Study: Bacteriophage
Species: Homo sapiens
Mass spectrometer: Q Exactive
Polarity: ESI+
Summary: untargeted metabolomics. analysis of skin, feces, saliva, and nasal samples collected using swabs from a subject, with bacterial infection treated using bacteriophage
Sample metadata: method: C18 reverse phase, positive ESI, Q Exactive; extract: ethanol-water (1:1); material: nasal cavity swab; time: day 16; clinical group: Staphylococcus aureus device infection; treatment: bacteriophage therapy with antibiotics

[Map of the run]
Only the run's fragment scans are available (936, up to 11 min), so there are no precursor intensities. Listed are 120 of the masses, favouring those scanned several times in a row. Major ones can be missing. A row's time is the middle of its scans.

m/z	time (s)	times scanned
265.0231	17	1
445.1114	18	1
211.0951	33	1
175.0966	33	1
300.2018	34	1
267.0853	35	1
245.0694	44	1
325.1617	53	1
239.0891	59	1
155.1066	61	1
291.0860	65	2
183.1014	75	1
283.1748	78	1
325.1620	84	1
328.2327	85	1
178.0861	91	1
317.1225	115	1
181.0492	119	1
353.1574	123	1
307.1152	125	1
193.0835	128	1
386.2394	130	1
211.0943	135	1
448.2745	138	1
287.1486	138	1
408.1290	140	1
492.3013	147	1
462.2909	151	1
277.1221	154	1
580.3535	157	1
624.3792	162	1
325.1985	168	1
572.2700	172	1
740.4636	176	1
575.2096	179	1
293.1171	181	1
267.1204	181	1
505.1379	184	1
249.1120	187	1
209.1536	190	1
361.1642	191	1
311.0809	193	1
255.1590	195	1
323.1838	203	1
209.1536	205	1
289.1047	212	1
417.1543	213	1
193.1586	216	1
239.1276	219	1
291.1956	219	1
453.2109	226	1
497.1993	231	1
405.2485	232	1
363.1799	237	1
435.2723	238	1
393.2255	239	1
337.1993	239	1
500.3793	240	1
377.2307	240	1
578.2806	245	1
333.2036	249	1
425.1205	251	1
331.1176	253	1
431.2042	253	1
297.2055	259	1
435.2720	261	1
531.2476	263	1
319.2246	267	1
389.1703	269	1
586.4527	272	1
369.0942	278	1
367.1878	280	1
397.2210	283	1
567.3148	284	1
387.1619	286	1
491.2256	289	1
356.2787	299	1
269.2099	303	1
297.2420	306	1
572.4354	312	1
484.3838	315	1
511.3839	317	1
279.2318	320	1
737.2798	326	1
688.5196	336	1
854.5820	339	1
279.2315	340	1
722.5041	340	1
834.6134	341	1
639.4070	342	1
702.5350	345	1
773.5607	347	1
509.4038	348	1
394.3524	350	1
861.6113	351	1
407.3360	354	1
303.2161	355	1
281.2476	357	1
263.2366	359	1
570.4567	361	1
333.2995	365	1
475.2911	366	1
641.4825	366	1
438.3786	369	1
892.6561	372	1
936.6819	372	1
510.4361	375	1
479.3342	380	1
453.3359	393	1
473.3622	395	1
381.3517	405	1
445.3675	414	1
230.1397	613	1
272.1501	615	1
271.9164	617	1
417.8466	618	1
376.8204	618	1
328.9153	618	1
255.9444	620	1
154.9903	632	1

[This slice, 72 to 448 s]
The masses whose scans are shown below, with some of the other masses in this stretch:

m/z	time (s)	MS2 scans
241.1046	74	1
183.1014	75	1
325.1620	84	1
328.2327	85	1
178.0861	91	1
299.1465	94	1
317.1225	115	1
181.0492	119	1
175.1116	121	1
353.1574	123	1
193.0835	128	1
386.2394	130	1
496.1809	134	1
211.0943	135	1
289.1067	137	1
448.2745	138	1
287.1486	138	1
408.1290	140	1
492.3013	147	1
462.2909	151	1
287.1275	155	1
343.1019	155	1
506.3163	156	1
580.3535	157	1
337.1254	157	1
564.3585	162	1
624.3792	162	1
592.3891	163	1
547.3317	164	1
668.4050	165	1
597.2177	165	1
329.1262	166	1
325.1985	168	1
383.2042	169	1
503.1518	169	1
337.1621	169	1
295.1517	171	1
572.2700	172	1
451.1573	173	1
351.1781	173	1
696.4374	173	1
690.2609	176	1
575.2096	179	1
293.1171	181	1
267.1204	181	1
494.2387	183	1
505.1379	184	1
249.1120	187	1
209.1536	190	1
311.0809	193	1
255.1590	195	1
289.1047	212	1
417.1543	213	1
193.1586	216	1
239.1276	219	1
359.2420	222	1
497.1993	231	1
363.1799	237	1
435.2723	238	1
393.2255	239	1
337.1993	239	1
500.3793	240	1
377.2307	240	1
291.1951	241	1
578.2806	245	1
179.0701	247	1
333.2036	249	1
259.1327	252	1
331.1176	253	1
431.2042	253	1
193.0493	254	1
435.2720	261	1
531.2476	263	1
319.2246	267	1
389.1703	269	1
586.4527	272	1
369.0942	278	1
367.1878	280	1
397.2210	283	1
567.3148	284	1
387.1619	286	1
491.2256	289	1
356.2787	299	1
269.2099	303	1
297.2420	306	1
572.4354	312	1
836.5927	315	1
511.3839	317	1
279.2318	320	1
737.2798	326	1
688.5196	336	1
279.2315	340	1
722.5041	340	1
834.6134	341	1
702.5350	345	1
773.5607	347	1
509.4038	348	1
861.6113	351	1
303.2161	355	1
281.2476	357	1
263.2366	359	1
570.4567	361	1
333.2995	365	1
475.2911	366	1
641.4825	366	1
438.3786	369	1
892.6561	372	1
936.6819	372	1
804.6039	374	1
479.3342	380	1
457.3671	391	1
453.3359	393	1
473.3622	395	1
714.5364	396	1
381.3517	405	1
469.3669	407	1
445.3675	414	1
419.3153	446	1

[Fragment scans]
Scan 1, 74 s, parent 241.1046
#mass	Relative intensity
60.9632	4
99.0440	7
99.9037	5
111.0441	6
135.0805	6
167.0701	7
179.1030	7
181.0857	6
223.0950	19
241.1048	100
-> C10H18NaO5+; most likely C10H18O5 as [M+Na]+. No structure assigned.
Ranked candidates for C10H18O5 [M+Na]+: Hydroxysebacic acid, O=C(O)CCCCCCC(O)CC(=O)O: 0.34; something else: 0.66
Peaks: 99.0440 C5H7O2+; 111.0441 C6H7O2+; 135.0805 C9H11O+; 167.0701 C9H11O3+; 181.0857 C10H13O3+; 223.0950 C10H16NaO4+ loss of H2O; 241.1048 precursor

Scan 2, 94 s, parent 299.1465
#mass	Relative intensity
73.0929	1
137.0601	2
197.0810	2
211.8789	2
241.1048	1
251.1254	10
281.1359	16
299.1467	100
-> C13H24NaO6+; most likely C13H24O6 as [M+Na]+. No structure assigned.
Peaks: 137.0601 C8H9O2+; 197.0810 C10H13O4+; 241.1048 C10H18NaO5+ loss of C3H6O; 251.1254 C12H20NaO4+ loss of CH4O2; 281.1359 C13H22NaO5+ loss of H2O; 299.1467 precursor

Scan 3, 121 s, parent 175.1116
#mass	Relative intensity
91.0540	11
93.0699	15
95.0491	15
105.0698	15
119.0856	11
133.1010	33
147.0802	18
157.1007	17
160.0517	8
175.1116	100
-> Ion formula C12H15O+; adduct and structure open.
Peaks: 91.0540 C7H7+ loss of C5H8O; 93.0699 C7H9+ loss of C5H6O; 95.0491 C6H7O+ loss of C6H8; 105.0698 C8H9+ loss of C4H6O; 119.0856 C9H11+ loss of C3H4O; 133.1010 C10H13+ loss of C2H2O; 147.0802 C10H11O+ loss of C2H4; 157.1007 C12H13+ loss of H2O; 175.1116 precursor

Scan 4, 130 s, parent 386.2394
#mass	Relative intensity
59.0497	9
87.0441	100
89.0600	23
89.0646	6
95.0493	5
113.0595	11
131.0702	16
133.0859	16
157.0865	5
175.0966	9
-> C16H36NO9+; most likely C16H32O9 as [M+NH4]+. No structure assigned.
Ranked candidates for C16H32O9 [M+NH4]+: CC(=O)OCCOCCOCCOCCOCCOCCOCCO (in silico): 0.07; COC(=O)CCOCCOCCOCCOCCOCCOCCO: 0.03; something else: 0.90
Peaks: 59.0497 C3H7O+; 87.0441 C4H7O2+; 89.0600 C4H9O2+; 95.0493 C6H7O+; 113.0595 C6H9O2+; 131.0702 C6H11O3+; 133.0859 C6H13O3+; 157.0865 C8H13O3+; 175.0966 C8H15O4+

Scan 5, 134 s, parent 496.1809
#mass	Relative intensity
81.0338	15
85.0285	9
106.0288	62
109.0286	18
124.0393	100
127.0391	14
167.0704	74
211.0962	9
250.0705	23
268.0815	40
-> Ion formula C23H30NO11+; adduct and structure open.
Peaks: 81.0338 C5H5O+; 85.0285 C4H5O2+; 106.0288 C6H4NO+; 109.0286 C6H5O2+; 124.0393 C6H6NO2+; 127.0391 C6H7O3+; 167.0704 C9H11O3+; 211.0962 C11H15O4+; 250.0705 C12H12NO5+; 268.0815 C12H14NO6+

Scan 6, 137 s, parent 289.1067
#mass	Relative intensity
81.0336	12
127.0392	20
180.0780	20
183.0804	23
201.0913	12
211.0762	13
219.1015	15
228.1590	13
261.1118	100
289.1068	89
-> Ion formula probably C16H17O5+.
Peaks: 81.0336 C5H5O+; 127.0392 C6H7O3+; 180.0780 C10H12O3+•; 183.0804 C13H11O+; 201.0913 C13H13O2+ loss of C3H4O3; 211.0762 C14H11O2+ loss of C2H6O3; 219.1015 C13H15O3+ loss of C3H2O2; 261.1118 C15H17O4+ loss of CO; 289.1068 precursor

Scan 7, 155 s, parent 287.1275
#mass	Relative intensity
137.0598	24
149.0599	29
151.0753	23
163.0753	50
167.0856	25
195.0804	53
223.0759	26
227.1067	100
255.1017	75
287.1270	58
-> Ion formula C17H19O4+; adduct and structure open. Likely class: Stilbenes.
Peaks: 137.0598 C8H9O2+; 149.0599 C9H9O2+; 151.0753 C9H11O2+; 163.0753 C10H11O2+; 167.0856 C13H11+; 195.0804 C14H11O+ loss of C3H8O3; 223.0759 C15H11O2+; 227.1067 C15H15O2+ loss of C2H4O2; 255.1017 C16H15O3+ loss of CH4O; 287.1270 precursor

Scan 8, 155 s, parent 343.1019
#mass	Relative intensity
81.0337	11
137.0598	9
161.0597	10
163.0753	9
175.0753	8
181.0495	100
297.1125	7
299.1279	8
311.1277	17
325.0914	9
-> [M+H-H2O]+ of C15H20O10; a weak lead is COc1cc(C(=O)OCC2OC(O)C(O)C(O)C2O)cc(OC)c1O or something close to it.
Peaks: 81.0337 C5H5O+; 137.0598 C8H9O2+; 161.0597 C10H9O2+; 163.0753 C10H11O2+; 175.0753 C11H11O2+; 181.0495 C9H9O4+; 325.0914 C15H17O8+ loss of H2O

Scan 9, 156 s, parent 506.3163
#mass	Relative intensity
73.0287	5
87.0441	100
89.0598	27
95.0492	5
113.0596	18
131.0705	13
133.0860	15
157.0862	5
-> Ion formula probably C21H48NO12+. Likely class: Organooxygen compounds.
Ranked candidates for C21H44O12 [M+NH4]+: OCCOCCOCC(COCCOCCO)(COCCOCCO)COCCOCCO: 0.10; COC(O)COCCOCCOCCOCCOCCOCCOCCOCCOCCO: 0.05; something else: 0.85
Peaks: 73.0287 C3H5O2+; 87.0441 C4H7O2+; 89.0598 C4H9O2+; 95.0492 C6H7O+; 113.0596 C6H9O2+; 131.0705 C6H11O3+; 133.0860 C6H13O3+; 157.0862 C8H13O3+

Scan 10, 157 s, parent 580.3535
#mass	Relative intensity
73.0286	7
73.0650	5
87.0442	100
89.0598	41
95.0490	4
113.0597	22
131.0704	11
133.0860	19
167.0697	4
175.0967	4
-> Ion formula probably C24H54NO14+. Likely class: Organooxygen compounds.
Ranked candidates for C24H50O14 [M+NH4]+: OCCOCCOCCOCCOCCOCCOCCOCCOCCOCCOCCOCCOO: 0.20; OCCOCCOCCOCCOCCOCCOOCCOCCOCCOCCOCCOCCO: 0.04; something else: 0.76
Peaks: 73.0286 C3H5O2+; 73.0650 C4H9O+; 87.0442 C4H7O2+; 89.0598 C4H9O2+; 95.0490 C6H7O+; 113.0597 C6H9O2+; 131.0704 C6H11O3+; 133.0860 C6H13O3+; 167.0697 C9H11O3+; 175.0967 C8H15O4+

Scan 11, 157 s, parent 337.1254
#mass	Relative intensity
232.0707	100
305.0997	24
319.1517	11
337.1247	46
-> C15H22NaO7+; most likely C15H22O7 as [M+Na]+. No structure assigned.
Ranked candidates for C15H22O7 [M+Na]+: COc1cc(C=CCO)cc(OC)c1OC(CO)C(O)CO (in silico): 0.18; something else: 0.82
Peaks: 232.0707 C11H13NaO4+•; 305.0997 C14H18NaO6+ loss of CH4O; 337.1247 precursor

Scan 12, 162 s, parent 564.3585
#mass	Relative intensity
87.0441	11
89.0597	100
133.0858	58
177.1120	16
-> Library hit: dodecaethylene glycol; C24H50O13; [M+NH4]+; OCCOCCOCCOCCOCCOCCOCCOCCOCCOCCOCCOCCO. Belongs to Organic oxygen compounds / Organooxygen compounds.
Peaks: 87.0441 C4H7O2+; 89.0597 C4H9O2+; 133.0858 C6H13O3+; 177.1120 C8H17O4+

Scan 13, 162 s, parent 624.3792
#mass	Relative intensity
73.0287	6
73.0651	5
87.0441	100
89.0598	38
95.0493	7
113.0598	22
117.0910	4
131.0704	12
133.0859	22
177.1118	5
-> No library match. Formula: undetermined. Low-mass fragments fit 133.0859 C6H13O3+, 131.0704 C6H11O3+, 113.0598 C6H9O2+, 95.0493 C6H7O+, 89.0598 C4H9O2+, 87.0441 C4H7O2+, 73.0287 C3H5O2+.

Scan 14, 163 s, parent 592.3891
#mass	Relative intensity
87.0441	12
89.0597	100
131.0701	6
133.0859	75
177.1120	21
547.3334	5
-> C26H58NO13+; most likely C26H54O13 as [M+NH4]+. No structure assigned. Likely class: Organooxygen compounds.
Ranked candidates for C26H54O13 [M+NH4]+: CCOCCOCCOCCOCCOCCOCCOCCOCCOCCOCCOCCOCCO: 0.43; OCCOCCOCCOCCOCCOCCCCOCCOCCOCCOCCOCCOCCO: 0.05; something else: 0.52
Peaks: 87.0441 C4H7O2+; 89.0597 C4H9O2+; 131.0701 C6H11O3+; 133.0859 C6H13O3+; 177.1120 C8H17O4+; 547.3334 C24H51O13+ loss of C2H7N

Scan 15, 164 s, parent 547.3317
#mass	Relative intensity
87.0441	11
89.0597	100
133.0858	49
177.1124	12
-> Elutes with scan 12, and the two masses fit one molecule, C24H50O13, as [M+NH4]+ there and [M+H]+ here. [M+H]+ of C24H50O13; best candidate, uncertain: dodecaethylene glycol, OCCOCCOCCOCCOCCOCCOCCOCCOCCOCCOCCOCCO. Likely class: Organooxygen compounds.
Ranked candidates for C24H50O13 [M+H]+: dodecaethylene glycol, OCCOCCOCCOCCOCCOCCOCCOCCOCCOCCOCCOCCO: 0.60; something else: 0.40
Peaks: 87.0441 C4H7O2+; 89.0597 C4H9O2+; 133.0858 C6H13O3+; 177.1124 C8H17O4+

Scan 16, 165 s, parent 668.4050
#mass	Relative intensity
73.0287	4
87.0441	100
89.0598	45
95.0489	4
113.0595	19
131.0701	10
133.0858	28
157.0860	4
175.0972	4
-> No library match. Formula: undetermined. Low-mass fragments fit 133.0858 C6H13O3+, 131.0701 C6H11O3+, 113.0595 C6H9O2+, 89.0598 C4H9O2+, 87.0441 C4H7O2+.

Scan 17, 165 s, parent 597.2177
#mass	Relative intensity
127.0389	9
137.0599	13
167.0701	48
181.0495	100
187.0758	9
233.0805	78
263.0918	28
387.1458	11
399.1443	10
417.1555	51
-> [M+H]+ of C28H36O14; a weak lead is COc1cc(C(=O)C2COC(c3cc(OC)c(OC4OC(CO)C(O)C(O)C4O)c(OC)c3)C2CO)cc(OC)c1O or something close to it. Likely class: Lignan glycosides.
Peaks: 127.0389 C6H7O3+; 137.0599 C8H9O2+; 167.0701 C9H11O3+; 181.0495 C9H9O4+; 187.0758 C12H11O2+; 233.0805 C13H13O4+; 263.0918 C14H15O5+; 399.1443 C22H23O7+; 417.1555 C22H25O8+

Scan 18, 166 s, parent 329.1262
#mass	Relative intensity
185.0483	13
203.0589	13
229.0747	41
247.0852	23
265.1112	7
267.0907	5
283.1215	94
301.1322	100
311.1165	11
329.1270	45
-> Reads as metal adduct ion.

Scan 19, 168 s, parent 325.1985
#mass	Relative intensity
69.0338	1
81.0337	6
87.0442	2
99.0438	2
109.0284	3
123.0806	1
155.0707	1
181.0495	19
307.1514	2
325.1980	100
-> Ion formula probably C16H30NaO5+. A better scan would help confirm this.

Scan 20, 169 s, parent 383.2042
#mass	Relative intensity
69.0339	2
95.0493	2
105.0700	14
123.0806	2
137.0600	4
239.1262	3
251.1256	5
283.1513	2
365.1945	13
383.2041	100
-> [M+H]+ of C24H30O2S; best candidate, uncertain: CC12CCC3C(CC=C4CC(O)CCC43C)C1CC(=Cc1cccs1)C2=O.
Ranked candidates for C24H30O2S [M+H]+: CC12CCC3C(CC=C4CC(O)CCC43C)C1CC(=Cc1cccs1)C2=O: 0.66; something else: 0.34
Peaks: 69.0339 C4H5O+; 95.0493 C6H7O+; 105.0700 C8H9+; 123.0806 C8H11O+; 137.0600 C8H9O2+; 283.1513 C19H23S+; 365.1945 C24H29OS+ loss of H2O; 383.2041 precursor

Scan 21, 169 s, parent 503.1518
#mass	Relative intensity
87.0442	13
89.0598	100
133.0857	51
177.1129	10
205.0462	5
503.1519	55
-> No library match. Formula: undetermined. Low-mass fragments fit 133.0857 C6H13O3+, 89.0598 C4H9O2+, 87.0442 C4H7O2+.

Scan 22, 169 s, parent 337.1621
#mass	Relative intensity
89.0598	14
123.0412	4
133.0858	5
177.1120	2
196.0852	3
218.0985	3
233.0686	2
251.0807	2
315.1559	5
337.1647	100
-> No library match. Formula: undetermined. Low-mass fragments fit 133.0858 C6H13O3+, 89.0598 C4H9O2+.

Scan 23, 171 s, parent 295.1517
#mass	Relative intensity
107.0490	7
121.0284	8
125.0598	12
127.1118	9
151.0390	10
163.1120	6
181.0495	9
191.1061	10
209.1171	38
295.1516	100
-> Ion formula probably C14H24NaO5+. This ion alone may not settle the call.
Peaks: 107.0490 C7H7O+; 121.0284 C7H5O2+; 125.0598 C7H9O2+; 127.1118 C8H15O+; 151.0390 C8H7O3+; 163.1120 C11H15O+; 191.1061 C12H15O2+; 209.1171 C12H17O3+; 295.1516 precursor

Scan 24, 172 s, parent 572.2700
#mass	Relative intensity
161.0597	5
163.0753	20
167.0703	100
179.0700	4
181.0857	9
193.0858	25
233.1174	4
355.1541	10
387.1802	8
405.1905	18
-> [M+NH4]+ of C27H38O12; a weak lead is Ssioriside, COc1cc(CC(CO)C(COC2OCC(O)C(O)C2O)Cc2cc(OC)c(O)c(OC)c2)cc(OC)c1O or something close to it. Likely class: Lignan glycosides.
Peaks: 161.0597 C10H9O2+; 163.0753 C10H11O2+; 167.0703 C9H11O3+; 179.0700 C10H11O3+; 181.0857 C10H13O3+; 193.0858 C11H13O3+; 233.1174 C14H17O3+; 405.1905 C22H29O7+

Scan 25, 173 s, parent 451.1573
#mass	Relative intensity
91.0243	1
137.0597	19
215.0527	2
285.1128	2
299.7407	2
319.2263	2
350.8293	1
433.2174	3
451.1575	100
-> Ion formula probably C20H28NaO10+. A better scan would help confirm this.
Peaks: 137.0597 C8H9O2+; 215.0527 C7H12NaO6+; 285.1128 C17H17O4+; 451.1575 precursor

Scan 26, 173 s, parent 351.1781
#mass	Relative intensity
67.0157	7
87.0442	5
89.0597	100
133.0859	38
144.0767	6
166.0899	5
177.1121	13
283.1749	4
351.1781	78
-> Ion formula probably C17H28NaO6+. A better scan would help confirm this.
Peaks: 67.0157 C2H4NaO+; 87.0442 C4H7O2+; 89.0597 C4H9O2+; 133.0859 C6H13O3+; 177.1121 C8H17O4+; 351.1781 precursor

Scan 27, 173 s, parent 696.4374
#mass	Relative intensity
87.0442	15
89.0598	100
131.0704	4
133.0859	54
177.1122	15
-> [M+NH4]+ of C30H62O16, probably HO-PEG15-OH, OCCOCCOCCOCCOCCOCCOCCOCCOCCOCCOCCOCCOCCOCCOCCO. Likely class: Organooxygen compounds.
Ranked candidates for C30H62O16 [M+NH4]+: HO-PEG15-OH, OCCOCCOCCOCCOCCOCCOCCOCCOCCOCCOCCOCCOCCOCCOCCO: 0.89; something else: 0.11
Peaks: 87.0442 C4H7O2+; 89.0598 C4H9O2+; 131.0704 C6H11O3+; 133.0859 C6H13O3+; 177.1122 C8H17O4+

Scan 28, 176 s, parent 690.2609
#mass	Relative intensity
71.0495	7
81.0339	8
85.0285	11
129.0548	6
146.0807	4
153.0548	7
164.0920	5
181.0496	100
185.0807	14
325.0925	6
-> C30H44NO17+; most likely C30H40O17 as [M+NH4]+. No structure assigned. Likely class: Tannins.
Ranked candidates for C30H40O17 [M+NH4]+: COc1cc(OC)c(OC2OC(COC(=O)c3cc(OC)c(OC4OC(C)C(O)C(O)C4O)c(OC)c3)C(O)C(O)C2O)c(OC)c1 (in silico): 0.07; COc1cc(OC2OC(COC(=O)c3cc(OC)c(OC4OC(C)C(O)C(O)C4O)c(OC)c3)C(O)C(O)C2O)cc(OC)c1OC (in silico): 0.06; something else: 0.87
Peaks: 71.0495 C4H7O+; 81.0339 C5H5O+; 85.0285 C4H5O2+; 129.0548 C6H9O3+; 153.0548 C8H9O3+; 164.0920 C6H14NO4+; 181.0496 C9H9O4+; 185.0807 C9H13O4+; 325.0925 C15H17O8+

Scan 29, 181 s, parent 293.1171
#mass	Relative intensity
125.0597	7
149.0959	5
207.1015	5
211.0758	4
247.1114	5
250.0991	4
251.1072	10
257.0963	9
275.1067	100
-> Ion formula C19H17O3+; adduct and structure open.
Peaks: 125.0597 C7H9O2+; 211.0758 C14H11O2+ loss of C5H6O; 247.1114 C18H15O+ loss of CH2O2; 251.1072 C17H15O2+ loss of C2H2O; 257.0963 C19H13O+ loss of 2 H2O; 275.1067 C19H15O2+ loss of H2O

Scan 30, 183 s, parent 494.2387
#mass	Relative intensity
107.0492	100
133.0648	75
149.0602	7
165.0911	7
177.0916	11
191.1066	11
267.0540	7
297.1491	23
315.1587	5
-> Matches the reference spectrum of 1,7-bis(4-hydroxyphenyl)-5-[(2R,3R,4S,5S,6R)-3,4,5-trihydroxy-6-(hydroxymethyl)oxan-2-yl]oxyheptan-3-one. Formula C25H32O9, ion [M+NH4]+, structure c1(O)ccc(CCC(CC(=O)CCc2ccc(O)cc2)OC2OC(CO)C(O)C(O)C2O)cc1. No standard was run, so an isomer is possible. Compound class: Phenylpropanoids and polyketides / Diarylheptanoids.
Peaks: 107.0492 C7H7O+; 133.0648 C9H9O+; 149.0602 C9H9O2+; 165.0911 C10H13O2+; 177.0916 C11H13O2+; 191.1066 C12H15O2+; 297.1491 C19H21O3+; 315.1587 C19H23O4+

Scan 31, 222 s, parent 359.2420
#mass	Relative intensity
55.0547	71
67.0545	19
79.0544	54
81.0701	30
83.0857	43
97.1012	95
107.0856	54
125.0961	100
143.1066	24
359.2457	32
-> Level 3: related to the [M+H]+ ion of Dibutyl nonanedioate, CCCCOC(=O)CCCCCCCC(=O)OCCCC, with +C2H2O2 (+58.0055 Da). Formula C19H34O6, [M+H]+. The scaffold is a hypothesis.
Peaks: 55.0547 C4H7+; 67.0545 C5H7+; 79.0544 C6H7+; 81.0701 C6H9+; 83.0857 C6H11+; 97.1012 C7H13+; 107.0856 C8H11+; 125.0961 C8H13O+; 143.1066 C8H15O2+; 359.2457 precursor

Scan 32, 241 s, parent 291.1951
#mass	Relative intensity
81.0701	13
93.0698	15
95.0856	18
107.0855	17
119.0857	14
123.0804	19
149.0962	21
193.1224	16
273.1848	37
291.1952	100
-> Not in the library, but it fragments like FA 18:4;O offset by -2.0157 = -H2. That gives C18H26O3 ([M+H]+). Treat the relationship as a lead only.
Peaks: 81.0701 C6H9+; 93.0698 C7H9+; 95.0856 C7H11+; 107.0855 C8H11+; 119.0857 C9H11+; 123.0804 C8H11O+; 149.0962 C10H13O+; 273.1848 C18H25O2+ loss of H2O; 291.1952 precursor

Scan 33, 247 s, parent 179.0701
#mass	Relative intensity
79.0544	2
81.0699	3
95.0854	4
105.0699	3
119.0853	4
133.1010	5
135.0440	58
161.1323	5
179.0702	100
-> Ion formula C10H11O3+; adduct and structure open.
Peaks: 79.0544 C6H7+; 81.0699 C6H9+ loss of C4H2O3; 95.0854 C7H11+ loss of C3O3; 105.0699 C8H9+ loss of C2H2O3; 135.0440 C8H7O2+ loss of C2H4O; 179.0702 precursor

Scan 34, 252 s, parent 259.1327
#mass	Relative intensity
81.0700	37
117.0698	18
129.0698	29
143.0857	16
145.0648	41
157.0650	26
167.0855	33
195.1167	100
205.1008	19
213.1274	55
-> Level 3: related to the [M+H-H2O]+ ion of 4-hydroxy-6-(hydroxymethyl)-10-methyl-3-methylidene-3a,4,5,8,9,11a-hexahydrocyclodeca[b]furan-2-one, C=C1C(=O)OC2C=C(C)CCC=C(CO)CC(O)C12, with +C (+12.0000 Da). Ion formula C16H19O3+. The scaffold is a hypothesis.
Peaks: 81.0700 C6H9+; 117.0698 C9H9+; 129.0698 C10H9+; 143.0857 C11H11+; 167.0855 C13H11+ loss of C3H8O3; 195.1167 C15H15+ loss of CH2O2 + H2O; 205.1008 C16H13+ loss of 3 H2O; 213.1274 C15H17O+ loss of CH2O2

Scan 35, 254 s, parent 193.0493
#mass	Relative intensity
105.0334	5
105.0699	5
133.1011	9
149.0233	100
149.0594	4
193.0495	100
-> Ion formula C10H9O4+; adduct and structure open.
Ranked candidates: 4-[(2-hydroxyethoxy)carbonyl]benzoic acid, O=C(O)c1ccc(C(=O)OCCO)cc1 as [M+H-H2O]+: 0.14; 3,6-dioxabicyclo[6.2.2]dodeca-1(10),8,11-triene-2,7-dione, O=C1OCCOC(=O)c2ccc1cc2 as [M+H]+: 0.07; something else: 0.79
Peaks: 105.0334 C7H5O+ loss of C3H4O3; 105.0699 C8H9+ loss of C2O4; 149.0233 C8H5O3+ loss of C2H4O; 149.0594 C9H9O2+ loss of CO2; 193.0495 precursor

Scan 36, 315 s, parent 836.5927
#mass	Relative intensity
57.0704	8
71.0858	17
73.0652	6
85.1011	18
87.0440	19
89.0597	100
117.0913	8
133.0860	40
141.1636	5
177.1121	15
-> C40H86NO16+; most likely C40H82O16 as [M+NH4]+. No structure assigned. Likely class: Organooxygen compounds.
Ranked candidates for C40H82O16 [M+NH4]+: CCCCCCCCCCOCCOCCOCCOCCOCCOCCOCCOCCOCCOCCOCCOCCOCCOCCOCCO: 0.48; something else: 0.52
Peaks: 57.0704 C4H9+; 71.0858 C5H11+; 73.0652 C4H9O+; 85.1011 C6H13+; 87.0440 C4H7O2+; 89.0597 C4H9O2+; 117.0913 C6H13O2+; 133.0860 C6H13O3+; 141.1636 C10H21+; 177.1121 C8H17O4+

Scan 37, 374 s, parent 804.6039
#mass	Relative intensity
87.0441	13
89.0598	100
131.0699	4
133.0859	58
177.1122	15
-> C40H86NO14+; most likely C40H82O14 as [M+NH4]+. No structure assigned. Likely class: Organooxygen compounds.
Ranked candidates for C40H82O14 [M+NH4]+: CCCCCCCCCCCCCCOCCOCCOCCOCCOCCOCCOCCOCCOCCOCCOCCOCCOCCO: 0.49; something else: 0.51
Peaks: 87.0441 C4H7O2+; 89.0598 C4H9O2+; 131.0699 C6H11O3+; 133.0859 C6H13O3+; 177.1122 C8H17O4+

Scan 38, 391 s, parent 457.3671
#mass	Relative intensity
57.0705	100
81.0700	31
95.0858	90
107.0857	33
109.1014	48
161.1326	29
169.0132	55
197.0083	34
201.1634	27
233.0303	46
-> Ion formula C30H49O3+; adduct and structure open.
Peaks: 57.0705 C4H9+; 81.0700 C6H9+; 95.0858 C7H11+; 107.0857 C8H11+; 109.1014 C8H13+; 161.1326 C12H17+; 201.1634 C15H21+

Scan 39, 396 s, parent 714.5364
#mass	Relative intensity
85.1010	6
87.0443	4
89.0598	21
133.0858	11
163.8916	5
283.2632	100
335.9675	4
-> C36H76NO12+; most likely C36H72O12 as [M+NH4]+. No structure assigned. Likely class: Fatty Acyls.
Ranked candidates for C36H72O12 [M+NH4]+: CCCCCCCCCCCCCCCC(=O)OCCOCCOCCOCCOCCOCCOCCOCCOCCOCCO: 0.51; something else: 0.49
Peaks: 85.1010 C6H13+; 87.0443 C4H7O2+; 89.0598 C4H9O2+; 133.0858 C6H13O3+; 283.2632 C18H35O2+

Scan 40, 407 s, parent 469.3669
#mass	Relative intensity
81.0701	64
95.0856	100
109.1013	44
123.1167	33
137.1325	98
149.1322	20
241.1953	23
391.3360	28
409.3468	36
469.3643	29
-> Ion formula C31H49O3+; adduct and structure open.
Peaks: 81.0701 C6H9+; 95.0856 C7H11+; 109.1013 C8H13+; 123.1167 C9H15+; 137.1325 C10H17+; 149.1322 C11H17+; 241.1953 C18H25+; 391.3360 C29H43+ loss of C2H6O3; 409.3468 C29H45O+ loss of C2H4O2; 469.3643 precursor

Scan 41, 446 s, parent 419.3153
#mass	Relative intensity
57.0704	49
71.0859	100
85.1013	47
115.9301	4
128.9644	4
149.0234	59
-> C26H43O4+ fits the precursor's mass; [M+H]+ of C26H42O4. Structure not assigned.
Peaks: 57.0704 C4H9+; 71.0859 C5H11+; 85.1013 C6H13+; 149.0234 C8H5O3+

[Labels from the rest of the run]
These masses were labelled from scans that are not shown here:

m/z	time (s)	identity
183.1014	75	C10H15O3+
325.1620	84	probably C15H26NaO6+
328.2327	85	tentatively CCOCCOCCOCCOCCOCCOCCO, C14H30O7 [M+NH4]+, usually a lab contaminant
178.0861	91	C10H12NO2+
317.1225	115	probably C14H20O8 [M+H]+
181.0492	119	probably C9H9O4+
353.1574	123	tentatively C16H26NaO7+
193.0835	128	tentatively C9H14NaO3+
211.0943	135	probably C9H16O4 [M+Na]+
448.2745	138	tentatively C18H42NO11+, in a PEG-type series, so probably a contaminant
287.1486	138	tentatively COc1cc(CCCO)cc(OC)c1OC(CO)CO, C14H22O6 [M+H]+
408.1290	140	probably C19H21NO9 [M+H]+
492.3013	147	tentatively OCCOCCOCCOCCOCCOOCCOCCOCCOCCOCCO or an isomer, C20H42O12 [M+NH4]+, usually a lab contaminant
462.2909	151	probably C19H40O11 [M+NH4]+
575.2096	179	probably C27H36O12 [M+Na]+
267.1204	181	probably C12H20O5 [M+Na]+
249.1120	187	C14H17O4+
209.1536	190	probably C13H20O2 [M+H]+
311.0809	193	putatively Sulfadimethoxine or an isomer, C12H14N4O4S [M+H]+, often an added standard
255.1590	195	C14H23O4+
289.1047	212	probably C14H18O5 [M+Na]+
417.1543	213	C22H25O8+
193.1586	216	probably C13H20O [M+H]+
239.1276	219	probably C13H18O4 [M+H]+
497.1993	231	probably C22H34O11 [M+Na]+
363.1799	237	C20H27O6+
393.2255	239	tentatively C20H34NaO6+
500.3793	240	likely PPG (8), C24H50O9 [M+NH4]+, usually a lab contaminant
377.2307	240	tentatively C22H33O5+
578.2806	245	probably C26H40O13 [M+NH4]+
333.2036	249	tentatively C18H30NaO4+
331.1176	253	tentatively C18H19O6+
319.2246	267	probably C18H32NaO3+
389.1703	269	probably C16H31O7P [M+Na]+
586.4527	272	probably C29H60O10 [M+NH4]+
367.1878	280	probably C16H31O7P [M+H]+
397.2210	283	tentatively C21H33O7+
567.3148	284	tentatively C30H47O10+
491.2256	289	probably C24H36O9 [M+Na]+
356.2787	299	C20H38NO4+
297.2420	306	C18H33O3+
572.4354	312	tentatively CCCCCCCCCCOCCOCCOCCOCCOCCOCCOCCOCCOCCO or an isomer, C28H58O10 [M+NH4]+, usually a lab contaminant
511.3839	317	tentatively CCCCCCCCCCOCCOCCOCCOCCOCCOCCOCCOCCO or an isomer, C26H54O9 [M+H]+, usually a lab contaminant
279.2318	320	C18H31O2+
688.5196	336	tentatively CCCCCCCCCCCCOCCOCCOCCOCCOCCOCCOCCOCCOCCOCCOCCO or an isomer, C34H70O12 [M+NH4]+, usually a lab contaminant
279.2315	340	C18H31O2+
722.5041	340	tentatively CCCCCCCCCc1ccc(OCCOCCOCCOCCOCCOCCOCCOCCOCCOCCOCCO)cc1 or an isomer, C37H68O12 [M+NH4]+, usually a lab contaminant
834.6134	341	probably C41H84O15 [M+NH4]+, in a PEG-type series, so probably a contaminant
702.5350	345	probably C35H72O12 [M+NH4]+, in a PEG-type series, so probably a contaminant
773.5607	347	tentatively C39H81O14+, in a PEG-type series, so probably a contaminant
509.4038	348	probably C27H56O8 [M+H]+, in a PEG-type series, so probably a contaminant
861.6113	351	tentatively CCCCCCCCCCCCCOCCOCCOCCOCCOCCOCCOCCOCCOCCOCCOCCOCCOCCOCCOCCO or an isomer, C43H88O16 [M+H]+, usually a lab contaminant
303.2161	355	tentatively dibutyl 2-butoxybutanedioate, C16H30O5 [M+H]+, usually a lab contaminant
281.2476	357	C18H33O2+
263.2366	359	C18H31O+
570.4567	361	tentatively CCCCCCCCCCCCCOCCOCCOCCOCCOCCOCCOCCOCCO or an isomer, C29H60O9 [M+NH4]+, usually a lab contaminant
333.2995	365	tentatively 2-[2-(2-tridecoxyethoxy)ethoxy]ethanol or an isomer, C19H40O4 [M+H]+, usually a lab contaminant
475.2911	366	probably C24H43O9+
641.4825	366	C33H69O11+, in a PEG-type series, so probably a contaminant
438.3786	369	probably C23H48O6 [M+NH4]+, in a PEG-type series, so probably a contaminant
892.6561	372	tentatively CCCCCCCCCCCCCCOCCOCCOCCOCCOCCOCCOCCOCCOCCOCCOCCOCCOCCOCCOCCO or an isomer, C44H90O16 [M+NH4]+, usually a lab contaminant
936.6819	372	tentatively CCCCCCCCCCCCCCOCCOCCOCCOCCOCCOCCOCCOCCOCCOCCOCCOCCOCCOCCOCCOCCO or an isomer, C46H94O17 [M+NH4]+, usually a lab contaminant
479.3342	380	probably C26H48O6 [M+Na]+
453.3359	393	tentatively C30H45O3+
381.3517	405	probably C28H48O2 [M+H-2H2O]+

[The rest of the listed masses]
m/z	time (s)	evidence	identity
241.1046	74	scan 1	probably C10H18O5 [M+Na]+
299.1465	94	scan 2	probably C13H24O6 [M+Na]+
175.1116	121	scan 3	C12H15O+
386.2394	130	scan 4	probably C16H32O9 [M+NH4]+
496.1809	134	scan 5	C23H30NO11+
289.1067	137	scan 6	tentatively C16H17O5+
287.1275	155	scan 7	C17H19O4+
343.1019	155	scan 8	tentatively COc1cc(C(=O)OCC2OC(O)C(O)C(O)C2O)cc(OC)c1O or an isomer, C15H20O10 [M+H-H2O]+
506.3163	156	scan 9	tentatively C21H48NO12+
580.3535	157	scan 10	tentatively C24H54NO14+, in a PEG-type series, so probably a contaminant
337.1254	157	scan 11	probably C15H22O7 [M+Na]+
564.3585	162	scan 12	putatively dodecaethylene glycol, C24H50O13 [M+NH4]+, usually a lab contaminant
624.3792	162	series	likely an ethoxylated polymer, one of a series with steps of C2H4O
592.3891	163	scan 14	probably C26H54O13 [M+NH4]+, in a PEG-type series, so probably a contaminant
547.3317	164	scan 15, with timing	probably [M+H]+ of the molecule that gives 564.3585 (putatively dodecaethylene glycol), usually a lab contaminant
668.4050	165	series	likely an ethoxylated polymer, one of a series with steps of C2H4O
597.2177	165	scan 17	tentatively COc1cc(C(=O)C2COC(c3cc(OC)c(OC4OC(CO)C(O)C(O)C4O)c(OC)c3)C2CO)cc(OC)c1O or an isomer, C28H36O14 [M+H]+
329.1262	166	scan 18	probably a metal adduct ion
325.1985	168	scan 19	tentatively C16H30NaO5+
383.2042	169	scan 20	tentatively CC12CCC3C(CC=C4CC(O)CCC43C)C1CC(=Cc1cccs1)C2=O, C24H30O2S [M+H]+
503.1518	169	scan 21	not assigned
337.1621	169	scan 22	not assigned
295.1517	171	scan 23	tentatively C14H24NaO5+
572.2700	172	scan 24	tentatively Ssioriside or an isomer, C27H38O12 [M+NH4]+
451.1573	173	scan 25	tentatively C20H28NaO10+
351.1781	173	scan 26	tentatively C17H28NaO6+
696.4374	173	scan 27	likely HO-PEG15-OH, C30H62O16 [M+NH4]+, usually a lab contaminant
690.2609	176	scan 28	probably C30H40O17 [M+NH4]+
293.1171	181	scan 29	C19H17O3+
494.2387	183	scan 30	putatively 1,7-bis(4-hydroxyphenyl)-5-[(2R,3R,4S,5S,6R)-3,4,5-trihydroxy-6-(hydroxymethyl)oxan-2-yl]oxyheptan-3-one or an isomer, C25H32O9 [M+NH4]+
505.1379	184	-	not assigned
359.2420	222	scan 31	probably C19H34O6 [M+H]+
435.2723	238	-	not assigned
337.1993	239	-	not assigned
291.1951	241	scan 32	probably C18H26O3 [M+H]+
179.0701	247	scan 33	C10H11O3+
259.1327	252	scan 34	C16H19O3+
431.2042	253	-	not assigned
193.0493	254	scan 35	C10H9O4+
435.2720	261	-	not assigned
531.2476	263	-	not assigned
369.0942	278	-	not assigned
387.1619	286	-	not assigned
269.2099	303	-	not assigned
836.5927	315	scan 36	probably C40H82O16 [M+NH4]+
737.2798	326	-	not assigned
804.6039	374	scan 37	probably C40H82O14 [M+NH4]+, in a PEG-type series, so probably a contaminant
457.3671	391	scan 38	C30H49O3+
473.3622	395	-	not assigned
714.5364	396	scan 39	probably C36H72O12 [M+NH4]+
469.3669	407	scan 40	C31H49O3+
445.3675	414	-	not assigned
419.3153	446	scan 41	probably C26H42O4 [M+H]+

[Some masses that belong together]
- At 162 s, 2 masses probably come from one molecule, putatively dodecaethylene glycol (C24H50O13), usually a lab contaminant: 564.3585 [M+NH4]+ and 547.3317 [M+H]+.